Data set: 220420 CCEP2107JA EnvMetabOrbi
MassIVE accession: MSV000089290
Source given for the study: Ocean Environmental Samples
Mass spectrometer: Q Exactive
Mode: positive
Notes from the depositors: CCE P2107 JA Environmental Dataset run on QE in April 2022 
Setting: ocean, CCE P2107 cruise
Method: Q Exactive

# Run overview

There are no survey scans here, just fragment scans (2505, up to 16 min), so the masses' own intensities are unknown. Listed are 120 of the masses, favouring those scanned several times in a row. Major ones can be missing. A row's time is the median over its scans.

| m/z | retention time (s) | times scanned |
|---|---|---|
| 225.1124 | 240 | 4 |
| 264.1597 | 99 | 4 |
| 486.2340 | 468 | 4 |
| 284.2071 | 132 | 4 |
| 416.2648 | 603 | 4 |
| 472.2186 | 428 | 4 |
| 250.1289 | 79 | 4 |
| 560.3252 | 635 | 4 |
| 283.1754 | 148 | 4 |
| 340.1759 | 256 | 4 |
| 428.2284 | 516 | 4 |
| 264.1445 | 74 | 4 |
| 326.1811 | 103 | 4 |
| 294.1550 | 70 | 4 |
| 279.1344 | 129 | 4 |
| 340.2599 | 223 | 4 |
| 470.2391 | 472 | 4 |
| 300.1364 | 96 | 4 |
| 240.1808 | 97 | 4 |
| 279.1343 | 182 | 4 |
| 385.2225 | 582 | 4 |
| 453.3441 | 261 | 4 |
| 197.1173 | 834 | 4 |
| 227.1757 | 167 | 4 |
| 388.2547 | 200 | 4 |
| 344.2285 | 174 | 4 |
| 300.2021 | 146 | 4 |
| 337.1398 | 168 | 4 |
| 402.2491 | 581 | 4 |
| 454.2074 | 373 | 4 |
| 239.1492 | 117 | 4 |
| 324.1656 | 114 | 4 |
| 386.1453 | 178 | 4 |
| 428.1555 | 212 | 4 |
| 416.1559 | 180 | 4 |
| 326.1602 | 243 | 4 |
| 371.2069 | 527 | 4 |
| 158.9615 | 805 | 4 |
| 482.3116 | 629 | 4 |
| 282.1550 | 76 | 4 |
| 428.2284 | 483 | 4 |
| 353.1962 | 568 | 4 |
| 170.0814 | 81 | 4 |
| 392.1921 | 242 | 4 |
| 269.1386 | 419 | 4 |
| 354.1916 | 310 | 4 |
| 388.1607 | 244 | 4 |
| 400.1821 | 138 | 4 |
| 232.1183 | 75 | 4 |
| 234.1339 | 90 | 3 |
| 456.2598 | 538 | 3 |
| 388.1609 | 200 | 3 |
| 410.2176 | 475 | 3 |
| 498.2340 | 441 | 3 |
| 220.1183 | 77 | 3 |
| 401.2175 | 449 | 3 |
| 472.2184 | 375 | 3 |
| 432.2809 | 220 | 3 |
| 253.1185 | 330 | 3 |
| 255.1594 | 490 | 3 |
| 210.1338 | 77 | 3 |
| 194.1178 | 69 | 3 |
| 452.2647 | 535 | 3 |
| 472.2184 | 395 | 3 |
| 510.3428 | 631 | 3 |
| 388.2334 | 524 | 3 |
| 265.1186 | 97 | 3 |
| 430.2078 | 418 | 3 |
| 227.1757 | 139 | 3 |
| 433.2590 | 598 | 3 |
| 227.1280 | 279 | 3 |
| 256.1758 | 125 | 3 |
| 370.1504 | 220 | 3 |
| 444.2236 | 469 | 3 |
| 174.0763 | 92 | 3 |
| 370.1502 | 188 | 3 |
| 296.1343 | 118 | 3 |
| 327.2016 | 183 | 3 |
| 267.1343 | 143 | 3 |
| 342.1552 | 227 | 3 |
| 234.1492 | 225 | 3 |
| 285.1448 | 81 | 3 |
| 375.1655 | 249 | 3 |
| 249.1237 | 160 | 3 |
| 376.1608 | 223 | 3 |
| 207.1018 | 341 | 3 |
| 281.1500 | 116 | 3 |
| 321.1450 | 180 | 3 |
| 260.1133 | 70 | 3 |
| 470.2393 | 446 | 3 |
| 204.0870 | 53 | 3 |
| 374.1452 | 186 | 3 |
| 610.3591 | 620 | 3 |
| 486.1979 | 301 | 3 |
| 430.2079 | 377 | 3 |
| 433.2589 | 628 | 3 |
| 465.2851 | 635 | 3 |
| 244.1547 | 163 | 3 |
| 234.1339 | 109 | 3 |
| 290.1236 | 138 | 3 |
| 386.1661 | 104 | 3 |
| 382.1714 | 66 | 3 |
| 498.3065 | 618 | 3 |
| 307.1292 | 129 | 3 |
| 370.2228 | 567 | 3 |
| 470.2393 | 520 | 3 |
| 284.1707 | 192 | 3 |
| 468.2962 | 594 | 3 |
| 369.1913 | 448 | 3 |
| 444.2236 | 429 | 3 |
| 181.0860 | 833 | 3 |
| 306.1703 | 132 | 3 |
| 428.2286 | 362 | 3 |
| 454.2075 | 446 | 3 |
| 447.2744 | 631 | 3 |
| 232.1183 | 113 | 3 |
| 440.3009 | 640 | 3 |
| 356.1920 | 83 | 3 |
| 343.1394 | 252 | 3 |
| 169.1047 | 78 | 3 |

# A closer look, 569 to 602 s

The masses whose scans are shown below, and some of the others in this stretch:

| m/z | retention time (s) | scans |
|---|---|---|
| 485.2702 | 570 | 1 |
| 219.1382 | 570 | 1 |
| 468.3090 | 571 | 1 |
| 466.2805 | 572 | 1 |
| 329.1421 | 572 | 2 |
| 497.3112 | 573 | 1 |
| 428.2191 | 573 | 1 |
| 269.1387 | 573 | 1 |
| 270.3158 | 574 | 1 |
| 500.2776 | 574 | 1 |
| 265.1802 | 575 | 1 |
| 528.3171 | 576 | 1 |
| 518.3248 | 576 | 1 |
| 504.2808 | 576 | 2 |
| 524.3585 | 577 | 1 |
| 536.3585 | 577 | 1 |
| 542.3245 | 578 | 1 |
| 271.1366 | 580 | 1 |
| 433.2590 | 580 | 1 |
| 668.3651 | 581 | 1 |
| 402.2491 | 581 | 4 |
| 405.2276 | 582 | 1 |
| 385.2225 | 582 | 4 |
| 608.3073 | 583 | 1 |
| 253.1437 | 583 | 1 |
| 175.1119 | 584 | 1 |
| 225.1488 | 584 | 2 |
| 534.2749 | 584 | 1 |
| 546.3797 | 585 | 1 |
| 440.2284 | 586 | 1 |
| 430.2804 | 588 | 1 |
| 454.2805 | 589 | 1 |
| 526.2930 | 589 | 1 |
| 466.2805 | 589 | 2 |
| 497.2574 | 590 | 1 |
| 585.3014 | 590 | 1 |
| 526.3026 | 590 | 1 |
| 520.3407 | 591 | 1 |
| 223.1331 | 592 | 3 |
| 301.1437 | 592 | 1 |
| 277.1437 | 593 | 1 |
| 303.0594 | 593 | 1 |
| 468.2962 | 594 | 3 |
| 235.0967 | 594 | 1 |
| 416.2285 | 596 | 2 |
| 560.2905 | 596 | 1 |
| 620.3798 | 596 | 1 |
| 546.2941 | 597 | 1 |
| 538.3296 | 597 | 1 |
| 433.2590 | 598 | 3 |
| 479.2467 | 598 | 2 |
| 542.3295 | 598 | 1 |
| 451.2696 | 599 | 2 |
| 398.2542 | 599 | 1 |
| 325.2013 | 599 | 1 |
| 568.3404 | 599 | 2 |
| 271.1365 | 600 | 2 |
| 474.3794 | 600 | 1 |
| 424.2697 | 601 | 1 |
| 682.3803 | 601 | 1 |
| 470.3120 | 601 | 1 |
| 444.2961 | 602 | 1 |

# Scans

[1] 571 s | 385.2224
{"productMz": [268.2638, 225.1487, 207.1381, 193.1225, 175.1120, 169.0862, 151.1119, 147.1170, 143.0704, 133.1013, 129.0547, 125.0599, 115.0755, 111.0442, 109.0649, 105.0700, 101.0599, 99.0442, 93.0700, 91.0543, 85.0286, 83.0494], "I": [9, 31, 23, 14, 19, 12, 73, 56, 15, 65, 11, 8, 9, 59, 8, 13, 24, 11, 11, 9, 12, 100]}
Ion C20H33O7+, likely [M+H]+ of C20H32O7; structure open. Confidence 0.88.
Fragment ions: 83.0494 C5H7O+; 85.0286 C4H5O2+; 91.0543 C7H7+; 93.0700 C7H9+; 99.0442 C5H7O2+; 101.0599 C5H9O2+; 105.0700 C8H9+; 109.0649 C7H9O+; 111.0442 C6H7O2+; 115.0755 C6H11O2+; 125.0599 C7H9O2+; 129.0547 C6H9O3+; 133.1013 C10H13+; 143.0704 C7H11O3+; 147.1170 C11H15+; 151.1119 C10H15O+; 169.0862 C9H13O3+; 175.1120 C12H15O+; 193.1225 C12H17O2+; 207.1381 C13H19O2+; 225.1487 C13H21O3+

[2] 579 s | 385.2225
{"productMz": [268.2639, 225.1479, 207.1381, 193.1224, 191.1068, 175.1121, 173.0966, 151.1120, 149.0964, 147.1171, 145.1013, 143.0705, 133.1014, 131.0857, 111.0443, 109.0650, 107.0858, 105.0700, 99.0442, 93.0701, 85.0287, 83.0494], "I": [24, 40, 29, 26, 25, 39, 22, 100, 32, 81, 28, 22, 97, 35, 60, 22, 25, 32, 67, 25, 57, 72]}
Ion C20H33O7+, likely [M+H]+ of C20H32O7; structure open. Confidence 0.86.
Fragment ions: 83.0494 C5H7O+; 85.0287 C4H5O2+; 93.0701 C7H9+; 99.0442 C5H7O2+; 105.0700 C8H9+; 107.0858 C8H11+; 109.0650 C7H9O+; 111.0443 C6H7O2+; 131.0857 C10H11+; 133.1014 C10H13+; 143.0705 C7H11O3+; 145.1013 C11H13+; 147.1171 C11H15+; 149.0964 C10H13O+; 151.1120 C10H15O+; 173.0966 C12H13O+; 175.1121 C12H15O+; 191.1068 C12H15O2+; 193.1224 C12H17O2+; 207.1381 C13H19O2+

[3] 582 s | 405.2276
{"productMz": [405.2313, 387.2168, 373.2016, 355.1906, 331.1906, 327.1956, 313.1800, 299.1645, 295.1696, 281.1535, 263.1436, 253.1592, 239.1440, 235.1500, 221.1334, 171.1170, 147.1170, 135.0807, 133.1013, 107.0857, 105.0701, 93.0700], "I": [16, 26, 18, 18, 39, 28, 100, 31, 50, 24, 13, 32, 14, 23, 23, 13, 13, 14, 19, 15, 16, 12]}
Composition C23H33O6+; not identified further. Confidence 1.00.
Fragment ions: 93.0700 C7H9+; 105.0701 C8H9+; 107.0857 C8H11+; 133.1013 C10H13+; 135.0807 C9H11O+; 147.1170 C11H15+; 171.1170 C13H15+; 221.1334 C17H17+; 239.1440 C17H19O+; 253.1592 C18H21O+; 295.1696 C20H23O2+; 299.1645 C19H23O3+; 313.1800 C20H25O3+; 327.1956 C21H27O3+; 331.1906 C20H27O4+; 355.1906 C22H27O4+; 373.2016 C22H29O5+; 387.2168 C23H31O5+; 405.2313 C23H33O6+ (precursor)

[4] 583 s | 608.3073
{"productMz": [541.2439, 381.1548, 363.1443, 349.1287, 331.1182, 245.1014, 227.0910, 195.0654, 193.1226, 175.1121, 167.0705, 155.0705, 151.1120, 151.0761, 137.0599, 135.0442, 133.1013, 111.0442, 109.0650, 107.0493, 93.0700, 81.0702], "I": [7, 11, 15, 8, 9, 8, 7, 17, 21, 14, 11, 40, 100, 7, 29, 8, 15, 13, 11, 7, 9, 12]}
Ion formula probably C31H46NO11+. Confidence 0.58.
Fragment ions: 81.0702 C6H9+; 93.0700 C7H9+; 107.0493 C7H7O+; 109.0650 C7H9O+; 111.0442 C6H7O2+; 133.1013 C10H13+; 135.0442 C8H7O2+; 137.0599 C8H9O2+; 151.0761 C9H11O2+; 151.1120 C10H15O+; 155.0705 C8H11O3+; 167.0705 C9H11O3+; 175.1121 C12H15O+; 193.1226 C12H17O2+; 195.0654 C10H11O4+; 227.0910 C11H15O5+; 245.1014 C11H17O6+; 331.1182 C18H19O6+; 349.1287 C18H21O7+; 363.1443 C19H23O7+; 381.1548 C19H25O8+; 541.2439 C30H37O9+

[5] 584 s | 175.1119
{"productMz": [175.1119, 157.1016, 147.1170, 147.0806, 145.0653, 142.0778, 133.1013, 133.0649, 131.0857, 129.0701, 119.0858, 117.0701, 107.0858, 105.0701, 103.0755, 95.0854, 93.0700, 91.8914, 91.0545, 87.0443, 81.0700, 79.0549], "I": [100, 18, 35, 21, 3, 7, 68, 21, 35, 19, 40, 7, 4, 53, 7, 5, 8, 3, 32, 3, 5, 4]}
Composition C12H15O+; not identified further. Confidence 1.00.
Fragment ions: 79.0549 C6H7+; 81.0700 C6H9+; 91.0545 C7H7+; 93.0700 C7H9+; 95.0854 C7H11+; 105.0701 C8H9+; 107.0858 C8H11+; 117.0701 C9H9+; 119.0858 C9H11+; 129.0701 C10H9+; 131.0857 C10H11+; 133.0649 C9H9O+; 133.1013 C10H13+; 142.0778 C11H10+•; 145.0653 C10H9O+; 147.0806 C10H11O+; 147.1170 C11H15+; 157.1016 C12H13+; 175.1119 C12H15O+ (precursor)

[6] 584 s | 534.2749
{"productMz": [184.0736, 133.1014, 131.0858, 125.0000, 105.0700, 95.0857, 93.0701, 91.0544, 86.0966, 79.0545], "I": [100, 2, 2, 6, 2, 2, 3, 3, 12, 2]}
By mass alone: 86.0966 C5H12N+. Formula: undetermined. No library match.

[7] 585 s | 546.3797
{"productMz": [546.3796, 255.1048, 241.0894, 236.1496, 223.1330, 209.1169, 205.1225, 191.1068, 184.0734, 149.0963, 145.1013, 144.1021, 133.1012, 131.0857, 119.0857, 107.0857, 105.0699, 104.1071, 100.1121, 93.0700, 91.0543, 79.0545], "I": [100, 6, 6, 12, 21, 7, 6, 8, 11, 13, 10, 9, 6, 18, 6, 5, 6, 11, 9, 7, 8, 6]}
Lipid: LDGTS 22:6 (C32H51NO6, [M+H]+).
Fragment ions: 79.0545 C6H7+; 91.0543 C7H7+; 93.0700 C7H9+; 100.1121 C6H14N+; 105.0699 C8H9+; 107.0857 C8H11+; 119.0857 C9H11+; 131.0857 C10H11+; 133.1012 C10H13+; 144.1021 C7H14NO2+; 145.1013 C11H13+; 149.0963 C10H13O+; 191.1068 C12H15O2+; 205.1225 C13H17O2+; 209.1169 C12H17O3+; 223.1330 C13H19O3+; 236.1496 C10H22NO5+; 241.0894 C18H11N+•; 255.1048 C19H13N+•; 546.3796 C32H52NO6+ (precursor)

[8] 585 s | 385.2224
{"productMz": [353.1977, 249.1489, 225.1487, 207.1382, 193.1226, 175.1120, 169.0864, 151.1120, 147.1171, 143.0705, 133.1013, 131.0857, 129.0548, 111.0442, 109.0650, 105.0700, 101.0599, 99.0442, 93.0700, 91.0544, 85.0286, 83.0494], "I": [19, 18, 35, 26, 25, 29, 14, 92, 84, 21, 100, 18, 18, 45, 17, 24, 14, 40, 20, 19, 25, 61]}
Ion C20H33O7+, likely [M+H]+ of C20H32O7; structure open. Confidence 0.88.
Fragment ions: 83.0494 C5H7O+; 85.0286 C4H5O2+; 91.0544 C7H7+; 93.0700 C7H9+; 99.0442 C5H7O2+; 101.0599 C5H9O2+; 105.0700 C8H9+; 109.0650 C7H9O+; 111.0442 C6H7O2+; 129.0548 C6H9O3+; 131.0857 C10H11+; 133.1013 C10H13+; 143.0705 C7H11O3+; 147.1171 C11H15+; 151.1120 C10H15O+; 169.0864 C9H13O3+; 175.1120 C12H15O+; 193.1226 C12H17O2+; 207.1382 C13H19O2+; 225.1487 C13H21O3+; 249.1489 C15H21O3+

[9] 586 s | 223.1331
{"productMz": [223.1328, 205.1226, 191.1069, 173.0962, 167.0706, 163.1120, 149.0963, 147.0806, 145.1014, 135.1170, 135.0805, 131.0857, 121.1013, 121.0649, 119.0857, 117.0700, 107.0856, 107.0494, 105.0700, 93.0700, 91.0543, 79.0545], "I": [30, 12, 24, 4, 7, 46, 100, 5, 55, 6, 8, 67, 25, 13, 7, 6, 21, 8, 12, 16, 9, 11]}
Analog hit: Methyl jasmonate | CCC=CCC1C(=O)CCC1CC(=O)OC | [M+H]+ | delta -2.0157 | -H2. That gives C13H18O3 ([M+H]+). Reads as two fewer hydrogens (one more ring or double bond). The formula is firmer than the structure.
Fragment ions: 79.0545 C6H7+; 91.0543 C7H7+; 93.0700 C7H9+; 105.0700 C8H9+; 107.0494 C7H7O+; 107.0856 C8H11+; 117.0700 C9H9+; 119.0857 C9H11+; 121.0649 C8H9O+; 121.1013 C9H13+; 131.0857 C10H11+; 145.1014 C11H13+; 147.0806 C10H11O+; 149.0963 C10H13O+; 163.1120 C11H15O+; 167.0706 C9H11O3+; 173.0962 C12H13O+; 191.1069 C12H15O2+; 205.1226 C13H17O2+; 223.1328 C13H19O3+ (precursor)

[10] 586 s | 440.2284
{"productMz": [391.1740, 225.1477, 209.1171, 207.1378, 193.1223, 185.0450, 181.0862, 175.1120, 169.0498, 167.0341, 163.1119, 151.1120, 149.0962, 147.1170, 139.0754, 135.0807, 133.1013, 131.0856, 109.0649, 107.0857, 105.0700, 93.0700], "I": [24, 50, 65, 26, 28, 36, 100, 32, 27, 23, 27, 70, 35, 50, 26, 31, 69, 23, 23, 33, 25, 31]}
Ion formula probably C22H34NO8+. Confidence 0.87.
Fragment ions: 93.0700 C7H9+; 105.0700 C8H9+; 107.0857 C8H11+; 109.0649 C7H9O+; 131.0856 C10H11+; 133.1013 C10H13+; 135.0807 C9H11O+; 139.0754 C8H11O2+; 147.1170 C11H15+; 149.0962 C10H13O+; 151.1120 C10H15O+; 163.1119 C11H15O+; 167.0341 C8H7O4+; 169.0498 C8H9O4+; 175.1120 C12H15O+; 181.0862 C10H13O3+; 185.0450 C8H9O5+; 193.1223 C12H17O2+; 207.1378 C13H19O2+; 209.1171 C12H17O3+

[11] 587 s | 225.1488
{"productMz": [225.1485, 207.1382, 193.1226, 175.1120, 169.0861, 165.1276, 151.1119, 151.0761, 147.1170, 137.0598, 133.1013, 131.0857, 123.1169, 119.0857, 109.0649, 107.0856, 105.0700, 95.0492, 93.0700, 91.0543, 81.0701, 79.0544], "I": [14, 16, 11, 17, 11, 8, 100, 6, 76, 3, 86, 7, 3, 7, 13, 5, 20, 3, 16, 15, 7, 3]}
Composition C13H21O3+; not identified further. Confidence 1.00.
Fragment ions: 81.0701 C6H9+; 91.0543 C7H7+; 93.0700 C7H9+; 105.0700 C8H9+; 107.0856 C8H11+; 109.0649 C7H9O+; 119.0857 C9H11+; 131.0857 C10H11+; 133.1013 C10H13+; 147.1170 C11H15+; 151.0761 C9H11O2+; 151.1119 C10H15O+; 165.1276 C11H17O+; 169.0861 C9H13O3+; 175.1120 C12H15O+; 193.1226 C12H17O2+; 207.1382 C13H19O2+; 225.1485 C13H21O3+ (precursor)

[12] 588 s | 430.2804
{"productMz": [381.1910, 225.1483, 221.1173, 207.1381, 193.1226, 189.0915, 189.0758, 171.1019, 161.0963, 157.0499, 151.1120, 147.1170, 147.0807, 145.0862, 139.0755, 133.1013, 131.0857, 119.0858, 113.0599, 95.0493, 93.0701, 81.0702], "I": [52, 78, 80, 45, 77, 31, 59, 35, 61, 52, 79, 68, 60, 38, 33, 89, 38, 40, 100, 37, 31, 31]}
Ion formula probably C22H40NO7+. Confidence 0.57.
Fragment ions: 81.0702 C6H9+; 93.0701 C7H9+; 95.0493 C6H7O+; 113.0599 C6H9O2+; 119.0858 C9H11+; 131.0857 C10H11+; 133.1013 C10H13+; 139.0755 C8H11O2+; 145.0862 C7H13O3+; 147.0807 C10H11O+; 147.1170 C11H15+; 151.1120 C10H15O+; 157.0499 C7H9O4+; 161.0963 C11H13O+; 171.1019 C9H15O3+; 189.0758 C8H13O5+; 189.0915 C12H13O2+; 193.1226 C12H17O2+; 207.1381 C13H19O2+; 221.1173 C13H17O3+; 225.1483 C13H21O3+

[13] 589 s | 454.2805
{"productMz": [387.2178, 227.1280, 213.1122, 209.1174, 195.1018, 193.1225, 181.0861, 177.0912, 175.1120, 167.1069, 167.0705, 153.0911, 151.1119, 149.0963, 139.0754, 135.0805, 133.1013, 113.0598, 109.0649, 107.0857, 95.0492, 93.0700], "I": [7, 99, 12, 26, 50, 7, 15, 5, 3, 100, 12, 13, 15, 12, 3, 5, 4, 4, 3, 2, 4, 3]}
Ion C24H40NO7+, likely [M+NH4]+ of C24H36O7; structure open. Confidence 0.99.
Fragment ions: 113.0598 C6H9O2+; 135.0805 C9H11O+; 149.0963 C10H13O+; 151.1119 C10H15O+; 153.0911 C9H13O2+; 167.0705 C9H11O3+; 167.1069 C10H15O2+; 177.0912 C11H13O2+; 181.0861 C10H13O3+; 193.1225 C12H17O2+; 195.1018 C11H15O3+; 209.1174 C12H17O3+; 213.1122 C11H17O4+; 227.1280 C12H19O4+; 387.2178 C23H31O5+

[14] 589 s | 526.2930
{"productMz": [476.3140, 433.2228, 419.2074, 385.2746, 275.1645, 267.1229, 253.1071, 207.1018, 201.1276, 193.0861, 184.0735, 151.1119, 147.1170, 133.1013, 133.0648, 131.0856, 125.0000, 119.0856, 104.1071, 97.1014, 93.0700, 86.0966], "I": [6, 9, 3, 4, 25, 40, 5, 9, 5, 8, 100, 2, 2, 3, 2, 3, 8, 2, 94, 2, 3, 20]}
A weak lead: LPC 19:6, C27H44NO7P, [M+H]+. Confidence 0.68.
Fragment ions: 86.0966 C5H12N+; 104.1071 C5H14NO+; 125.0000 C2H6O4P+; 184.0735 C5H15NO4P+; 193.0861 C11H13O3+; 201.1276 C14H17O+; 207.1018 C12H15O3+; 275.1645 C17H23O3+; 385.2746 C25H37O3+

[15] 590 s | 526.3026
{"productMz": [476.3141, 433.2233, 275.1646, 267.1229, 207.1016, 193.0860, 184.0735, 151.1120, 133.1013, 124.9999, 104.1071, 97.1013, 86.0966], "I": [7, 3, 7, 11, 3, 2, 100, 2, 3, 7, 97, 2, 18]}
By mass alone: 104.1071 C5H14NO+, 86.0966 C5H12N+. Often a marker: 104.1071 (choline); isomers are possible. Candidate ion formulas, none certain: C27H44NO9+, score 0.26. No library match.

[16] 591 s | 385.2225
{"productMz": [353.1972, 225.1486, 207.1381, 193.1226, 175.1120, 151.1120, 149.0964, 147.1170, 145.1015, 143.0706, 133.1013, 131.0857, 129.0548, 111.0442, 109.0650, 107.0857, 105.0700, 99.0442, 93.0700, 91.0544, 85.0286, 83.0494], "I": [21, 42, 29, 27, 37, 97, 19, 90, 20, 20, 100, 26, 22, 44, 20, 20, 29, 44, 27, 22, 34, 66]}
Composition C20H33O7+; not identified further. Confidence 0.99.
Fragment ions: 83.0494 C5H7O+; 85.0286 C4H5O2+; 91.0544 C7H7+; 93.0700 C7H9+; 99.0442 C5H7O2+; 105.0700 C8H9+; 107.0857 C8H11+; 109.0650 C7H9O+; 111.0442 C6H7O2+; 129.0548 C6H9O3+; 131.0857 C10H11+; 133.1013 C10H13+; 143.0706 C7H11O3+; 145.1015 C11H13+; 147.1170 C11H15+; 149.0964 C10H13O+; 151.1120 C10H15O+; 175.1120 C12H15O+; 193.1226 C12H17O2+; 207.1381 C13H19O2+; 225.1486 C13H21O3+; 353.1972 C19H29O6+

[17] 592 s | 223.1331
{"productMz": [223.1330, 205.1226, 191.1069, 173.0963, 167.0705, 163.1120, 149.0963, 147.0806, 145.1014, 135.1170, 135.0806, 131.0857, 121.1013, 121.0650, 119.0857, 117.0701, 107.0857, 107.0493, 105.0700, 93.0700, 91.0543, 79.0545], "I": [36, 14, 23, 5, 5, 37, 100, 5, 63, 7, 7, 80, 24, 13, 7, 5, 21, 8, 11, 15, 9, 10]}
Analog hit: Methyl jasmonate | CCC=CCC1C(=O)CCC1CC(=O)OC | [M+H]+ | delta -2.0157 | -H2. Likely C13H18O3, observed as [M+H]+. Likely change: two fewer hydrogens (one more ring or double bond). The formula is firmer than the structure.
Fragment ions: 79.0545 C6H7+; 91.0543 C7H7+; 93.0700 C7H9+; 105.0700 C8H9+; 107.0493 C7H7O+; 107.0857 C8H11+; 117.0701 C9H9+; 119.0857 C9H11+; 121.0650 C8H9O+; 121.1013 C9H13+; 131.0857 C10H11+; 145.1014 C11H13+; 147.0806 C10H11O+; 149.0963 C10H13O+; 163.1120 C11H15O+; 167.0705 C9H11O3+; 173.0963 C12H13O+; 191.1069 C12H15O2+; 205.1226 C13H17O2+; 223.1330 C13H19O3+ (precursor)

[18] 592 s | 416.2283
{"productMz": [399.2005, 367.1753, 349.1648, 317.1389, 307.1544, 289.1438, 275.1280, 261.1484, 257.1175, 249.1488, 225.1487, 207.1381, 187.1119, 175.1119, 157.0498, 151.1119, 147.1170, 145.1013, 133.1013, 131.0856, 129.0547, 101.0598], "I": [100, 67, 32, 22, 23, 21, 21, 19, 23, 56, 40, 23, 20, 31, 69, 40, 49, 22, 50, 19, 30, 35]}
Ion C20H34NO8+, likely [M+NH4]+ of C20H30O8; structure open. Confidence 0.96.
Fragment ions: 101.0598 C5H9O2+; 129.0547 C6H9O3+; 131.0856 C10H11+; 133.1013 C10H13+; 145.1013 C11H13+; 147.1170 C11H15+; 151.1119 C10H15O+; 157.0498 C7H9O4+; 175.1119 C12H15O+; 187.1119 C13H15O+; 207.1381 C13H19O2+; 225.1487 C13H21O3+; 249.1488 C15H21O3+; 289.1438 C17H21O4+; 307.1544 C17H23O5+; 317.1389 C18H21O5+; 349.1648 C19H25O6+; 367.1753 C19H27O7+

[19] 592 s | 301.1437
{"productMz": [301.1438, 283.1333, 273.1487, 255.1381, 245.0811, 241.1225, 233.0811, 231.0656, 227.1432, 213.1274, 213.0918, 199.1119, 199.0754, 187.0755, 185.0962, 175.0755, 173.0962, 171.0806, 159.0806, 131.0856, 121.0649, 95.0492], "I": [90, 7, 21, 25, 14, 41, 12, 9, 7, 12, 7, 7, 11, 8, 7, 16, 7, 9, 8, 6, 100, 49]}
Composition C18H21O4+; not identified further. Confidence 1.00.
Fragment ions: 95.0492 C6H7O+; 121.0649 C8H9O+; 131.0856 C10H11+; 159.0806 C11H11O+; 171.0806 C12H11O+; 173.0962 C12H13O+; 175.0755 C11H11O2+; 185.0962 C13H13O+; 187.0755 C12H11O2+; 199.0754 C13H11O2+; 199.1119 C14H15O+; 213.0918 C14H13O2+; 213.1274 C15H17O+; 227.1432 C16H19O+; 231.0656 C13H11O4+; 233.0811 C13H13O4+; 241.1225 C16H17O2+; 245.0811 C14H13O4+; 255.1381 C17H19O2+; 273.1487 C17H21O3+; 283.1333 C18H19O3+; 301.1438 C18H21O4+ (precursor)

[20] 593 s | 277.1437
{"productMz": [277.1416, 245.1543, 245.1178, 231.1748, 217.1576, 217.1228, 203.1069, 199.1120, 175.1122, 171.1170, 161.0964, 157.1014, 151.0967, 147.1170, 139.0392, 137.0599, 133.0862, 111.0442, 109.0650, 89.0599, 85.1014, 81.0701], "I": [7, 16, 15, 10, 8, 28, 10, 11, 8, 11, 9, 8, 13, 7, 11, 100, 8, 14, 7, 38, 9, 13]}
Ion C16H21O4+, likely [M+H]+ of C16H20O4; structure open. Confidence 0.83.
Fragment ions: 81.0701 C6H9+; 85.1014 C6H13+; 109.0650 C7H9O+; 111.0442 C6H7O2+; 137.0599 C8H9O2+; 139.0392 C7H7O3+; 147.1170 C11H15+; 151.0967 C6H15O4+; 157.1014 C12H13+; 161.0964 C11H13O+; 171.1170 C13H15+; 175.1122 C12H15O+; 199.1120 C14H15O+; 203.1069 C13H15O2+; 217.1228 C14H17O2+; 245.1178 C15H17O3+; 277.1416 C16H21O4+ (precursor)

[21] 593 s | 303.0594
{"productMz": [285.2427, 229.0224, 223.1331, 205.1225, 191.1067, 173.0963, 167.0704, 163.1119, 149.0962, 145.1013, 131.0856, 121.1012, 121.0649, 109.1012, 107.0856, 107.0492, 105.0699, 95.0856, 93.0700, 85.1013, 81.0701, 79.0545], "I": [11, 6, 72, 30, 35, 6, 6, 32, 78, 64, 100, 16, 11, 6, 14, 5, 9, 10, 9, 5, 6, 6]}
Ion C13H20BrO3+, likely [M+H]+ of C13H19BrO3; structure open. Confidence 0.91.
Fragment ions: 79.0545 C6H7+; 81.0701 C6H9+; 85.1013 C6H13+; 93.0700 C7H9+; 95.0856 C7H11+; 105.0699 C8H9+; 107.0492 C7H7O+; 107.0856 C8H11+; 109.1012 C8H13+; 121.0649 C8H9O+; 121.1012 C9H13+; 131.0856 C10H11+; 145.1013 C11H13+; 149.0962 C10H13O+; 163.1119 C11H15O+; 167.0704 C9H11O3+; 173.0963 C12H13O+; 191.1067 C12H15O2+; 205.1225 C13H17O2+; 223.1331 C13H19O3+; 229.0224 C10H14BrO+

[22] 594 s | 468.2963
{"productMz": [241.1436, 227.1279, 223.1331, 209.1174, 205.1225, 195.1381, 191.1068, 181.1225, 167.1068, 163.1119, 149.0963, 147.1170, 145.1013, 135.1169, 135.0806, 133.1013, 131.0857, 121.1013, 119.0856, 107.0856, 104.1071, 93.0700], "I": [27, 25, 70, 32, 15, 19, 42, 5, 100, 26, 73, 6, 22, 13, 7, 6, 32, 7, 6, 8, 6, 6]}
Ion C25H42NO7+, likely [M+NH4]+ of C25H38O7; structure open. Confidence 0.98.
Fragment ions: 93.0700 C7H9+; 107.0856 C8H11+; 119.0856 C9H11+; 121.1013 C9H13+; 131.0857 C10H11+; 133.1013 C10H13+; 135.0806 C9H11O+; 135.1169 C10H15+; 145.1013 C11H13+; 147.1170 C11H15+; 149.0963 C10H13O+; 163.1119 C11H15O+; 167.1068 C10H15O2+; 181.1225 C11H17O2+; 191.1068 C12H15O2+; 195.1381 C12H19O2+; 205.1225 C13H17O2+; 209.1174 C12H17O3+; 223.1331 C13H19O3+; 227.1279 C12H19O4+; 241.1436 C13H21O4+

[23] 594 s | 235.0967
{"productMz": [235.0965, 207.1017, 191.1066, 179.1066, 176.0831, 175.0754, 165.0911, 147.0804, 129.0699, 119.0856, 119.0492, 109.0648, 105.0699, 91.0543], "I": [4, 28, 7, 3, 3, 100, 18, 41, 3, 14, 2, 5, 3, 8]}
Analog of 5-Methylmellein (Cc1ccc(O)c2c1CC(C)OC2=O); mass difference +42.0106, +C2H2O. So [M+H]+ of C13H14O4. Suggests an acetyl group added. The formula is firmer than the structure.
Fragment ions: 91.0543 C7H7+; 119.0856 C9H11+; 129.0699 C10H9+; 147.0804 C10H11O+; 165.0911 C10H13O2+; 175.0754 C11H11O2+; 207.1017 C12H15O3+; 235.0965 C13H15O4+ (precursor)

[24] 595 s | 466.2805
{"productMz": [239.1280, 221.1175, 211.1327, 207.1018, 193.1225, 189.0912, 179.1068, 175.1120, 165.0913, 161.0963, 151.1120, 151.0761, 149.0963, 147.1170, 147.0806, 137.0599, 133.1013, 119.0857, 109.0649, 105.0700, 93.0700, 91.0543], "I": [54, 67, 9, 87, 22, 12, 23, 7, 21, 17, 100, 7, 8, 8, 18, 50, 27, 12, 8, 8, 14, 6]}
Composition C25H40NO7+; not identified further. Confidence 1.00.
Fragment ions: 91.0543 C7H7+; 93.0700 C7H9+; 105.0700 C8H9+; 109.0649 C7H9O+; 119.0857 C9H11+; 133.1013 C10H13+; 137.0599 C8H9O2+; 147.0806 C10H11O+; 147.1170 C11H15+; 149.0963 C10H13O+; 151.0761 C9H11O2+; 151.1120 C10H15O+; 161.0963 C11H13O+; 165.0913 C10H13O2+; 175.1120 C12H15O+; 179.1068 C11H15O2+; 189.0912 C12H13O2+; 193.1225 C12H17O2+; 207.1018 C12H15O3+; 211.1327 C12H19O3+; 221.1175 C13H17O3+; 239.1280 C13H19O4+

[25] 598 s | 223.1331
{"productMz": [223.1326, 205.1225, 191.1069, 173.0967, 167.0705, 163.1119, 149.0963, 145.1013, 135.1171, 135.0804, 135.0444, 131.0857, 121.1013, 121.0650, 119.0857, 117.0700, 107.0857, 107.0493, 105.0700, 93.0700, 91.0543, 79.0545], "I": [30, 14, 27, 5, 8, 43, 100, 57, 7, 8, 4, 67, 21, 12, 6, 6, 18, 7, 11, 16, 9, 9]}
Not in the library, but it fragments like Methyl jasmonate (CCC=CCC1C(=O)CCC1CC(=O)OC) offset by -2.0157 = -H2. Likely C13H18O3, observed as [M+H]+. Reads as two fewer hydrogens (one more ring or double bond). The link is tentative.
Fragment ions: 79.0545 C6H7+; 91.0543 C7H7+; 93.0700 C7H9+; 105.0700 C8H9+; 107.0493 C7H7O+; 107.0857 C8H11+; 117.0700 C9H9+; 119.0857 C9H11+; 121.0650 C8H9O+; 121.1013 C9H13+; 131.0857 C10H11+; 135.0444 C8H7O2+; 145.1013 C11H13+; 149.0963 C10H13O+; 163.1119 C11H15O+; 167.0705 C9H11O3+; 173.0967 C12H13O+; 191.1069 C12H15O2+; 205.1225 C13H17O2+; 223.1326 C13H19O3+ (precursor)

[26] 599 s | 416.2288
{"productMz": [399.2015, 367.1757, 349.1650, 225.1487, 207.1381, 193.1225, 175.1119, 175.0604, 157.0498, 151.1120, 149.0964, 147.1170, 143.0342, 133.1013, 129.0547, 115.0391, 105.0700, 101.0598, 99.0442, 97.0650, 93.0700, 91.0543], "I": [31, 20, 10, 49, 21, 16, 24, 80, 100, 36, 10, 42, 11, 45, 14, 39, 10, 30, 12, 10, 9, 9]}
Ion C20H34NO8+, likely [M+NH4]+ of C20H30O8; structure open. Confidence 0.98.
Fragment ions: 91.0543 C7H7+; 93.0700 C7H9+; 97.0650 C6H9O+; 99.0442 C5H7O2+; 101.0598 C5H9O2+; 105.0700 C8H9+; 115.0391 C5H7O3+; 129.0547 C6H9O3+; 133.1013 C10H13+; 143.0342 C6H7O4+; 147.1170 C11H15+; 149.0964 C10H13O+; 151.1120 C10H15O+; 157.0498 C7H9O4+; 175.0604 C7H11O5+; 175.1119 C12H15O+; 193.1225 C12H17O2+; 207.1381 C13H19O2+; 225.1487 C13H21O3+; 349.1650 C19H25O6+; 367.1757 C19H27O7+; 399.2015 C20H31O8+

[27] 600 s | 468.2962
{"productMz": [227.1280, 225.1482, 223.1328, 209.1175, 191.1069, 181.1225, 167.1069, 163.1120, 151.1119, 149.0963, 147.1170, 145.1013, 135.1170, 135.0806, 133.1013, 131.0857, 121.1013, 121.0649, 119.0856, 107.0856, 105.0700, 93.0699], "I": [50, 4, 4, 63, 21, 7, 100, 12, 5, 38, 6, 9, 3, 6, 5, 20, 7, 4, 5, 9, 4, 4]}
Ion C25H42NO7+, likely [M+NH4]+ of C25H38O7; structure open. Confidence 0.98.
Fragment ions: 93.0699 C7H9+; 105.0700 C8H9+; 107.0856 C8H11+; 119.0856 C9H11+; 121.1013 C9H13+; 131.0857 C10H11+; 133.1013 C10H13+; 135.0806 C9H11O+; 145.1013 C11H13+; 147.1170 C11H15+; 149.0963 C10H13O+; 151.1119 C10H15O+; 163.1120 C11H15O+; 167.1069 C10H15O2+; 181.1225 C11H17O2+; 191.1069 C12H15O2+; 209.1175 C12H17O3+; 227.1280 C12H19O4+

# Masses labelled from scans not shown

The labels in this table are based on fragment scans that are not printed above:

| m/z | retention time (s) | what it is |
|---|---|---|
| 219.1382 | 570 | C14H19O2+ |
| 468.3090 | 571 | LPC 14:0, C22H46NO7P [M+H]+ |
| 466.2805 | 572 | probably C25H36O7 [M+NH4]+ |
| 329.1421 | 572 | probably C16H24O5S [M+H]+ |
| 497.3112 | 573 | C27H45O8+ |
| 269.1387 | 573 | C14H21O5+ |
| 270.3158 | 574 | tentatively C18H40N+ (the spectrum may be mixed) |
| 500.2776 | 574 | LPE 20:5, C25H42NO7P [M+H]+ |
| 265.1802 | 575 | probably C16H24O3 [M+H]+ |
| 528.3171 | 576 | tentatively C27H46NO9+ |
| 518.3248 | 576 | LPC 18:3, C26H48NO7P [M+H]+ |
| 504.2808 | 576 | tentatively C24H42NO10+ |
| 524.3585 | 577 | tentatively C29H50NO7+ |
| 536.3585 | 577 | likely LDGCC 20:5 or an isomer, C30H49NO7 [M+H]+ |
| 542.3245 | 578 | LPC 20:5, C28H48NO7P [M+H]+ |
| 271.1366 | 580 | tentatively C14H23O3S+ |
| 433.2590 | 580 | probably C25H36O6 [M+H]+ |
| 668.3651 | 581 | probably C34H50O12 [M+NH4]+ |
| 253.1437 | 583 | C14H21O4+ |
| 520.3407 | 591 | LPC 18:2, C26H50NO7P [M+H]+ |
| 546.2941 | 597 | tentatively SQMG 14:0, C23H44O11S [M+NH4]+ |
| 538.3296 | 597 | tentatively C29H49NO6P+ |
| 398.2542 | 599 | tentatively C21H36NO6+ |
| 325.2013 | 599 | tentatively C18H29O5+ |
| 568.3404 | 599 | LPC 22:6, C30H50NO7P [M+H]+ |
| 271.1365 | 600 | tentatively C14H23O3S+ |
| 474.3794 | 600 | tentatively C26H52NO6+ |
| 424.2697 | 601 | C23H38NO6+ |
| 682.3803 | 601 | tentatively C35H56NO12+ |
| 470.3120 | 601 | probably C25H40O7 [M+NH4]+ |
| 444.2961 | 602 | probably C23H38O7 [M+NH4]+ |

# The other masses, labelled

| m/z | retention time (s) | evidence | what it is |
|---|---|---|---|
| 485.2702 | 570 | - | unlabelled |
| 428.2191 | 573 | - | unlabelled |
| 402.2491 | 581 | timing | probably [M+NH4]+ of the molecule that gives 385.2225 (C20H32O7) |
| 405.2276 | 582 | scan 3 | C23H33O6+ |
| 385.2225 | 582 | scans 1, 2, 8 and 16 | probably C20H32O7 [M+H]+ |
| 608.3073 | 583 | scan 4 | tentatively C31H46NO11+ |
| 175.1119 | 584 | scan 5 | C12H15O+ |
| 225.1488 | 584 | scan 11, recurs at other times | C13H21O3+ (perhaps background, or a peak's tail) |
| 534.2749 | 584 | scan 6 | unlabelled |
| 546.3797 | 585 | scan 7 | LDGTS 22:6, C32H51NO6 [M+H]+ |
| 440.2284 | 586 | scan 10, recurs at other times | tentatively C22H34NO8+ (perhaps background, or a peak's tail) |
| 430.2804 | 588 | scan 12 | tentatively C22H40NO7+ |
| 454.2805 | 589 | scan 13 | probably C24H36O7 [M+NH4]+ |
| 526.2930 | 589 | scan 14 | tentatively LPC 19:6, C27H44NO7P [M+H]+ |
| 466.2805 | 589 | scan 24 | C25H40NO7+ |
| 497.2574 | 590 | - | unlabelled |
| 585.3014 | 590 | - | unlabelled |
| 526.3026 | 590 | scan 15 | unlabelled |
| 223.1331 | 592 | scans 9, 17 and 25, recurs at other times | probably C13H18O3 [M+H]+ (perhaps background, or a peak's tail) |
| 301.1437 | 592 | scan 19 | C18H21O4+ |
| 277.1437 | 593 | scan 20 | probably C16H20O4 [M+H]+ |
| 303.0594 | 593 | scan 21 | probably C13H19BrO3 [M+H]+ |
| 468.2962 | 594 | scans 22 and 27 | probably C25H38O7 [M+NH4]+ |
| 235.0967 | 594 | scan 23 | probably C13H14O4 [M+H]+ |
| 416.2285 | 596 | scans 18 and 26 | probably C20H30O8 [M+NH4]+ |
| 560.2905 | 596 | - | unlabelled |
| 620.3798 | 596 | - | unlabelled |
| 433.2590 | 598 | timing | probably [M+H-H2O]+ of the molecule that gives 468.2962 (C25H38O7) |
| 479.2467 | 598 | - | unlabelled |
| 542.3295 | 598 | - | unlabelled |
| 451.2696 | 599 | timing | probably [M+H]+ of the molecule that gives 468.2962 (C25H38O7) |

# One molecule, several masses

- At 582 s, 2 masses probably come from one molecule, C20H32O7: 385.2225 [M+H]+ and 402.2491 [M+NH4]+.
- At 594 s, 3 masses probably come from one molecule, C25H38O7: 468.2962 [M+NH4]+, 451.2696 [M+H]+ and 433.2590 [M+H-H2O]+.